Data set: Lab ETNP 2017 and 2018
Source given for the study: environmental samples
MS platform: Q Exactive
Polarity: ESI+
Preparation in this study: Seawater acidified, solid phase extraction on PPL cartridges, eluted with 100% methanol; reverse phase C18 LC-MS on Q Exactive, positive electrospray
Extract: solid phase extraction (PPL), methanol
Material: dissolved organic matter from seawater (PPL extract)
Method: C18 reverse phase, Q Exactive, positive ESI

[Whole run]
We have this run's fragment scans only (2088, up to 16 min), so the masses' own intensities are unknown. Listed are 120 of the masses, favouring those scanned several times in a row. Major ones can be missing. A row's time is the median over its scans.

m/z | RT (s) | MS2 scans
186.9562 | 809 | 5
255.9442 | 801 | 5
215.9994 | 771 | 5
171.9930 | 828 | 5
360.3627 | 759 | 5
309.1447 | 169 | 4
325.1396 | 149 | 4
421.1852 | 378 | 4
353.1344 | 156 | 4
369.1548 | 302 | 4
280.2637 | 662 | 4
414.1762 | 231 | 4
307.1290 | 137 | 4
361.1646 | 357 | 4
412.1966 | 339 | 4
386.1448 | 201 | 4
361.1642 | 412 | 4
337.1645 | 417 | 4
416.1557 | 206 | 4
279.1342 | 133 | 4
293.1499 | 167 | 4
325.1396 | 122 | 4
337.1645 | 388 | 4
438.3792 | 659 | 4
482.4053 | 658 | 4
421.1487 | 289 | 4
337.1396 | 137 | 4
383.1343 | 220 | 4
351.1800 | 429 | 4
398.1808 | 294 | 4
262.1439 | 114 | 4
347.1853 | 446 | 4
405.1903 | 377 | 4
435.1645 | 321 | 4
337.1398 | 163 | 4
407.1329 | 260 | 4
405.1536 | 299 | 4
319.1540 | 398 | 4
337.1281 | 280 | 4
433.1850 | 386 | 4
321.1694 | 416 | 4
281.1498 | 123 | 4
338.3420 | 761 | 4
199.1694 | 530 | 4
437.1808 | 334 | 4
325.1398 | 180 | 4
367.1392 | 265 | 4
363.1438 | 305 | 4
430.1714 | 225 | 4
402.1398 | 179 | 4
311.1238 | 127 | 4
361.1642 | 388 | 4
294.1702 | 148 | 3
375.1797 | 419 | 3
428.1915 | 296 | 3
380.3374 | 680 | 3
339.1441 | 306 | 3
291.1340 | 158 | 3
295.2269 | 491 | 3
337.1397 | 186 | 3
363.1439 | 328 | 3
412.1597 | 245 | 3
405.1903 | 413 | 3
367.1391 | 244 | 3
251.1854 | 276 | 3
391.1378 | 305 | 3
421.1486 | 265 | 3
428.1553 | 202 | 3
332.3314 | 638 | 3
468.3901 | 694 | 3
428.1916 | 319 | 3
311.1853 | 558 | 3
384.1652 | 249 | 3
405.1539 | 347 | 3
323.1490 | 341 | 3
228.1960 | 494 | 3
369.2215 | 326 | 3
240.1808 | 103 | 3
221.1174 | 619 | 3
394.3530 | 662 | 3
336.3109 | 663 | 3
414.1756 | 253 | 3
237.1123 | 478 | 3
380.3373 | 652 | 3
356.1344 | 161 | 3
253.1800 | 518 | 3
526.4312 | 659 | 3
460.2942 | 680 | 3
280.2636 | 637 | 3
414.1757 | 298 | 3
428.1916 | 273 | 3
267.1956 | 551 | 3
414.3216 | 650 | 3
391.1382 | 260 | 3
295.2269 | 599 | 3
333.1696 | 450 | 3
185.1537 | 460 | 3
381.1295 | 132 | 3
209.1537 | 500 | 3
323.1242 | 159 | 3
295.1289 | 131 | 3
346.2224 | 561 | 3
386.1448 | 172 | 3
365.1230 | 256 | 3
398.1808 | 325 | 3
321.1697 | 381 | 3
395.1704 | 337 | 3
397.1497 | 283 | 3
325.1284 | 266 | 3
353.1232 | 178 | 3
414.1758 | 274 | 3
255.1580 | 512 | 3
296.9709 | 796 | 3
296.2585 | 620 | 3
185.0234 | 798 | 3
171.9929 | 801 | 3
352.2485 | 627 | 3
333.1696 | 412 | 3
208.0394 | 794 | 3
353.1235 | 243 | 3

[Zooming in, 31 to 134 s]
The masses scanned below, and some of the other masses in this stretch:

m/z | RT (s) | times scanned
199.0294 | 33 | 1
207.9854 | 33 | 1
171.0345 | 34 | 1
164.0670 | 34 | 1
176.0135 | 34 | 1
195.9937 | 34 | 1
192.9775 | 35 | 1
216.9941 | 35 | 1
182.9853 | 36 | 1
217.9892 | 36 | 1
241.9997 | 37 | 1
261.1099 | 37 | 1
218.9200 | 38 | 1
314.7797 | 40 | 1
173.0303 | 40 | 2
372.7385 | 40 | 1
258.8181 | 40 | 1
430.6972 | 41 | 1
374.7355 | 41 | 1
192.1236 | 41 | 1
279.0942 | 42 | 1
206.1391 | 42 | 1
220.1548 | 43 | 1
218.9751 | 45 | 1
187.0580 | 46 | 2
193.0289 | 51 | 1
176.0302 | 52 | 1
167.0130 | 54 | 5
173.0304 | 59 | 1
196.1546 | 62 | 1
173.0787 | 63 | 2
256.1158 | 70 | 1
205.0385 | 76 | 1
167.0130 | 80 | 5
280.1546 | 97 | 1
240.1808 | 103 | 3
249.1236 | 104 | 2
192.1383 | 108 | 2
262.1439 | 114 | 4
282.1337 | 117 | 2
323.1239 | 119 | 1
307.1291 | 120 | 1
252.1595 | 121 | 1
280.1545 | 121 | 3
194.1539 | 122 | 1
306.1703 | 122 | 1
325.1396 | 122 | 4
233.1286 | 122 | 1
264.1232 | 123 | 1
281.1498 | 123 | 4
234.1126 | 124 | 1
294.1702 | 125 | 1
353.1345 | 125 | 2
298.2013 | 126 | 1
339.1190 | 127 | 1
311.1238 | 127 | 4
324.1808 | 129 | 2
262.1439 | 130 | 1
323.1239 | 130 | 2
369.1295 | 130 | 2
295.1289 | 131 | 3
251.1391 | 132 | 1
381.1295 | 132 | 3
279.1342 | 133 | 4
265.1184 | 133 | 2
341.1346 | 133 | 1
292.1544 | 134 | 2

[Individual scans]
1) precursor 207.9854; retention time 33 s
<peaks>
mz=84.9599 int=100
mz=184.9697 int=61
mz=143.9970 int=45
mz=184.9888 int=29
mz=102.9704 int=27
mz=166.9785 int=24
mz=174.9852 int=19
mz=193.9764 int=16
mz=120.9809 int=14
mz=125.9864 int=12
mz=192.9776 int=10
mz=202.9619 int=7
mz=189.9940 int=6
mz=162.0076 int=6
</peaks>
Reads as inorganic or metal-containing ion.

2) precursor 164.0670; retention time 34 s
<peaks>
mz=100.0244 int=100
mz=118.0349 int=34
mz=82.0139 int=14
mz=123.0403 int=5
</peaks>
Likely magnesium adduct ion: MgC6H10N3O+.

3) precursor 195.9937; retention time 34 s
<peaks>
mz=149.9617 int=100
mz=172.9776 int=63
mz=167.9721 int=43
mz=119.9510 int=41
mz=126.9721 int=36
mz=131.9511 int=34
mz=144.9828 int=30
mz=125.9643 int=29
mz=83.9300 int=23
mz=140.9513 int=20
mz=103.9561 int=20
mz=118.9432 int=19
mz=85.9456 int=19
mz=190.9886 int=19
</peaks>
Reads as inorganic or metal-containing ion.

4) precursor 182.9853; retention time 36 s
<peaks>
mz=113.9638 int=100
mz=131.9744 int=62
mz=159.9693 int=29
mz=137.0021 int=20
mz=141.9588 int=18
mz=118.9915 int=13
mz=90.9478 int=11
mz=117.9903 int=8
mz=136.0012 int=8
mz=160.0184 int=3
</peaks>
Reads as inorganic or metal-containing ion.

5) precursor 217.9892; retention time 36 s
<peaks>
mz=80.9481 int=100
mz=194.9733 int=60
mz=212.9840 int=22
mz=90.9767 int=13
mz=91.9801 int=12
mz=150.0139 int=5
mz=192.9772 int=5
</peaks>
Reads as inorganic or metal-containing ion.

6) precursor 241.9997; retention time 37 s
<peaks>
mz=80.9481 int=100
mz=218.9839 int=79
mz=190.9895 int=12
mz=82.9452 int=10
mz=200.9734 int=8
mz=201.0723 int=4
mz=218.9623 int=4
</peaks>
Reads as inorganic or metal-containing ion.

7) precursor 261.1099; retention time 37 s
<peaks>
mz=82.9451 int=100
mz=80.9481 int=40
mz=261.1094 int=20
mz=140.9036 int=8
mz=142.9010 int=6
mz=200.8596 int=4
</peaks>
Tentative composition C13H18NaO4+. This ion alone may not settle the call. Some main peaks are unassigned, so the spectrum may be mixed.

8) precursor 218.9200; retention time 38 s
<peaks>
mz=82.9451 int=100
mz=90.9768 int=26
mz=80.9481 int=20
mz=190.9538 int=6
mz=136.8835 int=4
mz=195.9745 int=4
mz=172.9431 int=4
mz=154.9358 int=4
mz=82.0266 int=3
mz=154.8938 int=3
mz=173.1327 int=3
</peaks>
Reads as inorganic or metal-containing ion. A better scan would help confirm this.

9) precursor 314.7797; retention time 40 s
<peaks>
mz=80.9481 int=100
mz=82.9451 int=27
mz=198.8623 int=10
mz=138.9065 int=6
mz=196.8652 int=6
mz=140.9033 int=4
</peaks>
Reads as inorganic or metal-containing ion.

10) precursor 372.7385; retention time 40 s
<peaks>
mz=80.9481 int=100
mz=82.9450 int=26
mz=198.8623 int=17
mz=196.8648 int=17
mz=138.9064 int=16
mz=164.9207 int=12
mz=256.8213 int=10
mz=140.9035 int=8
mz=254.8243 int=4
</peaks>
Reads as inorganic or metal-containing ion.

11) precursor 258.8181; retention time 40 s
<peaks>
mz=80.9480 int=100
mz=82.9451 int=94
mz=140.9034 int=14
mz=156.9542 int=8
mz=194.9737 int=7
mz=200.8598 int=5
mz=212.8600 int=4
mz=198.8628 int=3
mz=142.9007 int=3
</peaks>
Reads as inorganic or metal-containing ion.

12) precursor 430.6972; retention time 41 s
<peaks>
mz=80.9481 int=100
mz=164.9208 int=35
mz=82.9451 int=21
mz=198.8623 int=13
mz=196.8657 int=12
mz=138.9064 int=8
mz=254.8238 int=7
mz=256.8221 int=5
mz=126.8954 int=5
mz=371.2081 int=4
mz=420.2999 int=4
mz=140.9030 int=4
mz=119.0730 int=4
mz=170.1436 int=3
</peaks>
Reads as inorganic or metal-containing ion.

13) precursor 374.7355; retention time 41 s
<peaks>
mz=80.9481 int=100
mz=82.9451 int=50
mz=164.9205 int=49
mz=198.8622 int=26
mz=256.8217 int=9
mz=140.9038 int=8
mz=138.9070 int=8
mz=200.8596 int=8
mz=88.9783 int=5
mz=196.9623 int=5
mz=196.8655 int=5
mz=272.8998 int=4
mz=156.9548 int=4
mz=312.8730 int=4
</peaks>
Reads as inorganic or metal-containing ion.

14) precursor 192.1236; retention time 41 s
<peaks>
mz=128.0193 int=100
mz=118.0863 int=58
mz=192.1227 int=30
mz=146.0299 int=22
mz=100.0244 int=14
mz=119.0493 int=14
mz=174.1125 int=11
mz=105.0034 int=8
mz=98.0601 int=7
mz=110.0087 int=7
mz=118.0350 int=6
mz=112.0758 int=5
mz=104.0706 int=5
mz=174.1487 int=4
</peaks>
Tentative composition C8H18NO4+. Some main peaks are unassigned, so the spectrum may be mixed.

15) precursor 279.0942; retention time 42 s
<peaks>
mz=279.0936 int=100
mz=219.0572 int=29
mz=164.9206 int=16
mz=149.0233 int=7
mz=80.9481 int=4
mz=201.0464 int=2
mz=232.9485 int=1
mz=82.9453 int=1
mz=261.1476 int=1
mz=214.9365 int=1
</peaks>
Ion formula C18H16OP+; adduct and structure open.

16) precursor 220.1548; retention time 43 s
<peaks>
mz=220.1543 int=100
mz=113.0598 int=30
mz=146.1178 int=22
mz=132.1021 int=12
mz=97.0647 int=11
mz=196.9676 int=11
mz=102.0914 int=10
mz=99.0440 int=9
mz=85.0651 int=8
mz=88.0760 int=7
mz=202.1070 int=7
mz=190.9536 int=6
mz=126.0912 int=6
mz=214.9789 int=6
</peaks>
Ion C10H22NO4+, likely [M+H]+ of C10H21NO4; structure open.
Annotated peaks:
- 220.1543 C10H22NO4+ (precursor)
- 146.1178 C7H16NO2+ (C3H6O2 lost)
- 132.1021 C6H14NO2+ (C4H8O2 lost)
- 126.0912 C7H12NO+
- 113.0598 C6H9O2+
- 102.0914 C5H12NO+
- 99.0440 C5H7O2+
- 97.0647 C6H9O+
- 88.0760 C4H10NO+
- 85.0651 C5H9O+

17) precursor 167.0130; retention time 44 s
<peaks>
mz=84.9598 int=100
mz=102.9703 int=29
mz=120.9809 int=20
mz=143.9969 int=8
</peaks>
Reads as inorganic or metal-containing ion.

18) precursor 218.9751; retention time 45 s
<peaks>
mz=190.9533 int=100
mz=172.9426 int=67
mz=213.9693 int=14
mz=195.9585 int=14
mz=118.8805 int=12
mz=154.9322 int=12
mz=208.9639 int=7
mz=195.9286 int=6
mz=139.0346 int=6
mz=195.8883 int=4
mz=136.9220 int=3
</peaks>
Reads as inorganic or metal-containing ion.

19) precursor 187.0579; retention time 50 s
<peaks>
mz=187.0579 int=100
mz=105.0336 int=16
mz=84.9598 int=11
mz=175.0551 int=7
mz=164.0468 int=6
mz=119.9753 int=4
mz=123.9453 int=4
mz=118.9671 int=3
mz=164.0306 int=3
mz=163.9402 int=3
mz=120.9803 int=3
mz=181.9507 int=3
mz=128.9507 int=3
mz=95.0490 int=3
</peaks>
Tentative composition C6H12NaO5+. A better scan would help confirm this.

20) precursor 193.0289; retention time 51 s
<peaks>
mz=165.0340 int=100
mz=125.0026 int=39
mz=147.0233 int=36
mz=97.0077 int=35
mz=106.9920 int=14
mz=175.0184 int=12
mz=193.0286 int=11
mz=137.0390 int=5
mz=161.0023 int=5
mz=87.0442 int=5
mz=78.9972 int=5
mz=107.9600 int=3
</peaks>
Neutral losses: H2O to 175.0184, CO to 165.0340, CH2O2 to 147.0233.

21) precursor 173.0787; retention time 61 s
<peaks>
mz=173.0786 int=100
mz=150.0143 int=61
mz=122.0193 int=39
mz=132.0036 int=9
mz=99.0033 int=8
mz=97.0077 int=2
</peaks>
Tentative composition C6H14NaO4+. A better scan would help confirm this. Some main peaks are unassigned, so the spectrum may be mixed.

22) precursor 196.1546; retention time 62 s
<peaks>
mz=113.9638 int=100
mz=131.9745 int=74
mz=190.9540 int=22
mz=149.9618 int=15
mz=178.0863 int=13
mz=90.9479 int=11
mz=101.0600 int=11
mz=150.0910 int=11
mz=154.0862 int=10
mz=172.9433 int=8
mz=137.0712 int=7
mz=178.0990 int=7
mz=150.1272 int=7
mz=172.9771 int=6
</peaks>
Reads as inorganic or metal-containing ion. A better scan would help confirm this.

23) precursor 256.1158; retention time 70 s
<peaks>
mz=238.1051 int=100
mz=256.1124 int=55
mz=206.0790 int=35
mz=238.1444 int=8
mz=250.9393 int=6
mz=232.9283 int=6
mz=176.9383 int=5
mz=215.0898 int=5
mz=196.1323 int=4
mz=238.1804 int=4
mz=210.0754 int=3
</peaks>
Neutral losses: H2O to 238.1051. Tentative formulas, best first: C10H19NNaO5+, score 0.44.

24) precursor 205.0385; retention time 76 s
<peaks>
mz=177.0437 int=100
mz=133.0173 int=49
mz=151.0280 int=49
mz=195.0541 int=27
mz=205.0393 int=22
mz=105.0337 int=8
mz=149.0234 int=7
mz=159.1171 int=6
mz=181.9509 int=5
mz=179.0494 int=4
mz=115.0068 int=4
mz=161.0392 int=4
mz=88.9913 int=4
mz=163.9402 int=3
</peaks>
Likely calcium adduct ion: CaC6H13O5+.

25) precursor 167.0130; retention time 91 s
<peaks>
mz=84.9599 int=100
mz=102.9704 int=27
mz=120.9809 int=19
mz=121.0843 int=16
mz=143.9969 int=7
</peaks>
Reads as inorganic or metal-containing ion.

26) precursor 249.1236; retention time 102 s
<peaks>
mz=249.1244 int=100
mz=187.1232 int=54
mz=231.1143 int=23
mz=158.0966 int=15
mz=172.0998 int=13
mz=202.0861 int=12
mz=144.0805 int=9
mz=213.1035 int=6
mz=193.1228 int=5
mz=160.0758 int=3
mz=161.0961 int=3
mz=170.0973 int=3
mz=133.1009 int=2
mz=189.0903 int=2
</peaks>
Ion C13H17N2O3+, likely [M+H]+ of C13H16N2O3; structure open.
Annotated peaks:
- 249.1244 C13H17N2O3+ (precursor)
- 202.0861 C12H12NO2+ (CH5NO lost)
- 193.1228 C12H17O2+ (CN2O lost)
- 189.0903 C12H13O2+ (CH4N2O lost)
- 187.1232 C12H15N2+ (CH2O3 lost)
- 172.0998 C11H12N2+•
- 170.0973 C12H12N+ (CH5NO3 lost)
- 161.0961 C11H13O+ (C2H4N2O2 lost)
- 160.0758 C10H10NO+ (C3H7NO2 lost)
- 158.0966 C11H12N+ (C2H5NO3 lost)
- 144.0805 C10H10N+
- 133.1009 C10H13+

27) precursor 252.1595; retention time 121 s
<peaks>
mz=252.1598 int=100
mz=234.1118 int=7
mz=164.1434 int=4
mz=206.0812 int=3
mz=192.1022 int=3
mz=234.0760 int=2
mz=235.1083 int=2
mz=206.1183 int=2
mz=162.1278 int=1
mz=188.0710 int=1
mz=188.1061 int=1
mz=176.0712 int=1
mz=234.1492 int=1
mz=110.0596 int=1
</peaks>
Tentative composition C14H22NO3+.

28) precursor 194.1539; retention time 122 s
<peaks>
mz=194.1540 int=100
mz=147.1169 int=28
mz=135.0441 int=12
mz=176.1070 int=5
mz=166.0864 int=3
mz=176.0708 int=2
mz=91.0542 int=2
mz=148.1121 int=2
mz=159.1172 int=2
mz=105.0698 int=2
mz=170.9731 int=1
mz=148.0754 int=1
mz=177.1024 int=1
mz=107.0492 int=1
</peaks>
Tentative composition C12H20NO+.
Annotated peaks:
- 194.1540 C12H20NO+ (precursor)
- 159.1172 C12H15+ (H2O + NH3 lost)
- 148.1121 C10H14N+ (C2H6O lost)
- 147.1169 C11H15+ (CH5NO lost)
- 105.0698 C8H9+ (C4H11NO lost)
- 91.0542 C7H7+

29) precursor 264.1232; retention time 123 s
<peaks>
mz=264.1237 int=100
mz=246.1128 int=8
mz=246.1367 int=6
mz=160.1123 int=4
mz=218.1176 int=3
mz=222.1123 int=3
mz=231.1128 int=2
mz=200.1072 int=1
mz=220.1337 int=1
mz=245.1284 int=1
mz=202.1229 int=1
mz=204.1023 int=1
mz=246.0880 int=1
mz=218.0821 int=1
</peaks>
Ion C14H18NO4+, likely [M+H]+ of C14H17NO4; structure open.
Annotated peaks:
- 264.1237 C14H18NO4+ (precursor)
- 246.1128 C14H16NO3+ (H2O lost)
- 246.0880 C14H14O4+•
- 222.1123 C12H16NO3+ (C2H2O lost)
- 220.1337 C13H18NO2+ (CO2 lost)
- 218.1176 C13H16NO2+ (CH2O2 lost)
- 218.0821 C12H12NO3+ (C2H6O lost)
- 204.1023 C12H14NO2+ (C2H4O2 lost)
- 202.1229 C13H16NO+ (CH2O3 lost)
- 200.1072 C13H14NO+ (CH2O2 + H2O lost)
- 160.1123 C11H14N+

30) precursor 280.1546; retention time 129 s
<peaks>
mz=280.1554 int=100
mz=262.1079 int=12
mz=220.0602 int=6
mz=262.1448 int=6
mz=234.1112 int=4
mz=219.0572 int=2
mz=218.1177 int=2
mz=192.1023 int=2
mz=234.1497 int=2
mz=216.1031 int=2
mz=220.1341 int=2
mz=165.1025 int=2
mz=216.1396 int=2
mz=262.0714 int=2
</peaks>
Ion formula C15H22NO4+; adduct and structure open.

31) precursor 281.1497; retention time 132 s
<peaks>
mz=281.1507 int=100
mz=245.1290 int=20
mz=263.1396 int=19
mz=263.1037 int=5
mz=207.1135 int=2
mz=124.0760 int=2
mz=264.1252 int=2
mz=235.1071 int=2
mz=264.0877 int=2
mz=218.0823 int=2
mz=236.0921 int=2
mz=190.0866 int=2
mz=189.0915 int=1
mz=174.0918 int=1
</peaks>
Appears at about the same time as scan 29, and together they fit one molecule, C14H17NO4, as [M+H]+ there and [M+NH4]+ here. The ion is then C14H21N2O4+.
Ranked candidates for C14H20N2O4 [M+H]+:
- 15% NCCCC(NC(Cc1ccccc1)C(=O)O)C(=O)O
- 9% 2,5-bis(propylamino)terephthalic acid, CCCNc1cc(C(=O)O)c(NCCC)cc1C(=O)O
- 76% other
Annotated peaks:
- 281.1507 C14H21N2O4+ (precursor)
- 263.1396 C14H19N2O3+ (H2O lost)
- 245.1290 C14H17N2O2+ (2 H2O lost)
- 236.0921 C12H14NO4+ (C2H7N lost)
- 235.1071 C12H15N2O3+ (C2H6O lost)
- 218.0823 C12H12NO3+
- 207.1135 C11H15N2O2+ (C3H6O2 lost)
- 190.0866 C11H12NO2+ (C3H9NO2 lost)
- 189.0915 C12H13O2+ (C2H8N2O2 lost)
- 174.0918 C11H12NO+
- 124.0760 C7H10NO+

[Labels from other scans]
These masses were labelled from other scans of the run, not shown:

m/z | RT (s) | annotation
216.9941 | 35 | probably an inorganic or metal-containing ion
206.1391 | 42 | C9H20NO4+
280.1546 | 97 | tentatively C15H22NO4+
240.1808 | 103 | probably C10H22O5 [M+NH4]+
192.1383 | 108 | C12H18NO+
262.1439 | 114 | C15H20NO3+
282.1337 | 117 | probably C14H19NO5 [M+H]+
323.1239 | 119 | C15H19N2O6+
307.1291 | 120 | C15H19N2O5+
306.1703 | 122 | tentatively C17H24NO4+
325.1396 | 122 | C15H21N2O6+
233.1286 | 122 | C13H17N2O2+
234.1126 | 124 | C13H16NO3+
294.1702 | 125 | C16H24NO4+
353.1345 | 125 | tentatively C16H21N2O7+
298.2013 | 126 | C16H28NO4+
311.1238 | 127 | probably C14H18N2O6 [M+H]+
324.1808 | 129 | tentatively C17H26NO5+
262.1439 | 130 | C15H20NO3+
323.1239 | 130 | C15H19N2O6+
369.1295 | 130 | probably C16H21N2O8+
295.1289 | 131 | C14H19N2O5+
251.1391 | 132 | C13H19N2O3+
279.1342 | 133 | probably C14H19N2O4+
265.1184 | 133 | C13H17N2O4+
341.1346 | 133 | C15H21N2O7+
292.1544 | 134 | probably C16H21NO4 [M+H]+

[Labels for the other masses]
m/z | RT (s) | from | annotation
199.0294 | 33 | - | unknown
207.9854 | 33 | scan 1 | probably an inorganic or metal-containing ion
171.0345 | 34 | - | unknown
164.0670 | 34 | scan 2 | probably a magnesium adduct ion
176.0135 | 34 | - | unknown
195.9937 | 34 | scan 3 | probably an inorganic or metal-containing ion
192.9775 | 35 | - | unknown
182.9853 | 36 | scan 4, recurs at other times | probably an inorganic or metal-containing ion (perhaps background, or a peak's tail)
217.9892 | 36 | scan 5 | probably an inorganic or metal-containing ion
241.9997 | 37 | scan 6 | probably an inorganic or metal-containing ion
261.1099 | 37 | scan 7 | tentatively C13H18NaO4+ (the spectrum may be mixed)
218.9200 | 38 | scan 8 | probably an inorganic or metal-containing ion
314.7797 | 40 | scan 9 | probably an inorganic or metal-containing ion
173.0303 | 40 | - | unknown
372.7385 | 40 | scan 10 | probably an inorganic or metal-containing ion
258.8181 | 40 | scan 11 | probably an inorganic or metal-containing ion
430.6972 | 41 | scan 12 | probably an inorganic or metal-containing ion
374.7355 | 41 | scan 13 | probably an inorganic or metal-containing ion
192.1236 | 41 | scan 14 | tentatively C8H18NO4+ (the spectrum may be mixed)
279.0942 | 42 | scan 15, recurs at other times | probably C18H16OP+ (perhaps background, or a peak's tail)
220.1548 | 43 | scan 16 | probably C10H21NO4 [M+H]+
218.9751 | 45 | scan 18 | probably an inorganic or metal-containing ion
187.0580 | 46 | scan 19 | tentatively C6H12NaO5+
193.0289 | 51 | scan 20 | unknown
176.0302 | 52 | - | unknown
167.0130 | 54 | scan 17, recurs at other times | probably an inorganic or metal-containing ion (perhaps background, or a peak's tail)
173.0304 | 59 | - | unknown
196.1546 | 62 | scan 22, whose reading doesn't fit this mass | unknown
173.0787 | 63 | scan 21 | tentatively C6H14NaO4+ (the spectrum may be mixed)
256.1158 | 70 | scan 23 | unknown
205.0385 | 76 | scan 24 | probably a calcium adduct ion
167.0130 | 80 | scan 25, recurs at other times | probably an inorganic or metal-containing ion (perhaps background, or a peak's tail)
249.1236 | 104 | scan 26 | probably C13H16N2O3 [M+H]+
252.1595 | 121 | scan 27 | tentatively C14H22NO3+
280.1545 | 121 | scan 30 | probably C15H22NO4+
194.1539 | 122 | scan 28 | tentatively C12H20NO+
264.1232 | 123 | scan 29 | probably C14H17NO4 [M+H]+
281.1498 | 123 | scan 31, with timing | probably [M+NH4]+ of the molecule that gives 264.1232 (C14H17NO4)
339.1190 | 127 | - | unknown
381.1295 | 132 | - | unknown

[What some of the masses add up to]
- At 123 s, 2 masses probably come from one molecule, C14H17NO4: 264.1232 [M+H]+ and 281.1498 [M+NH4]+.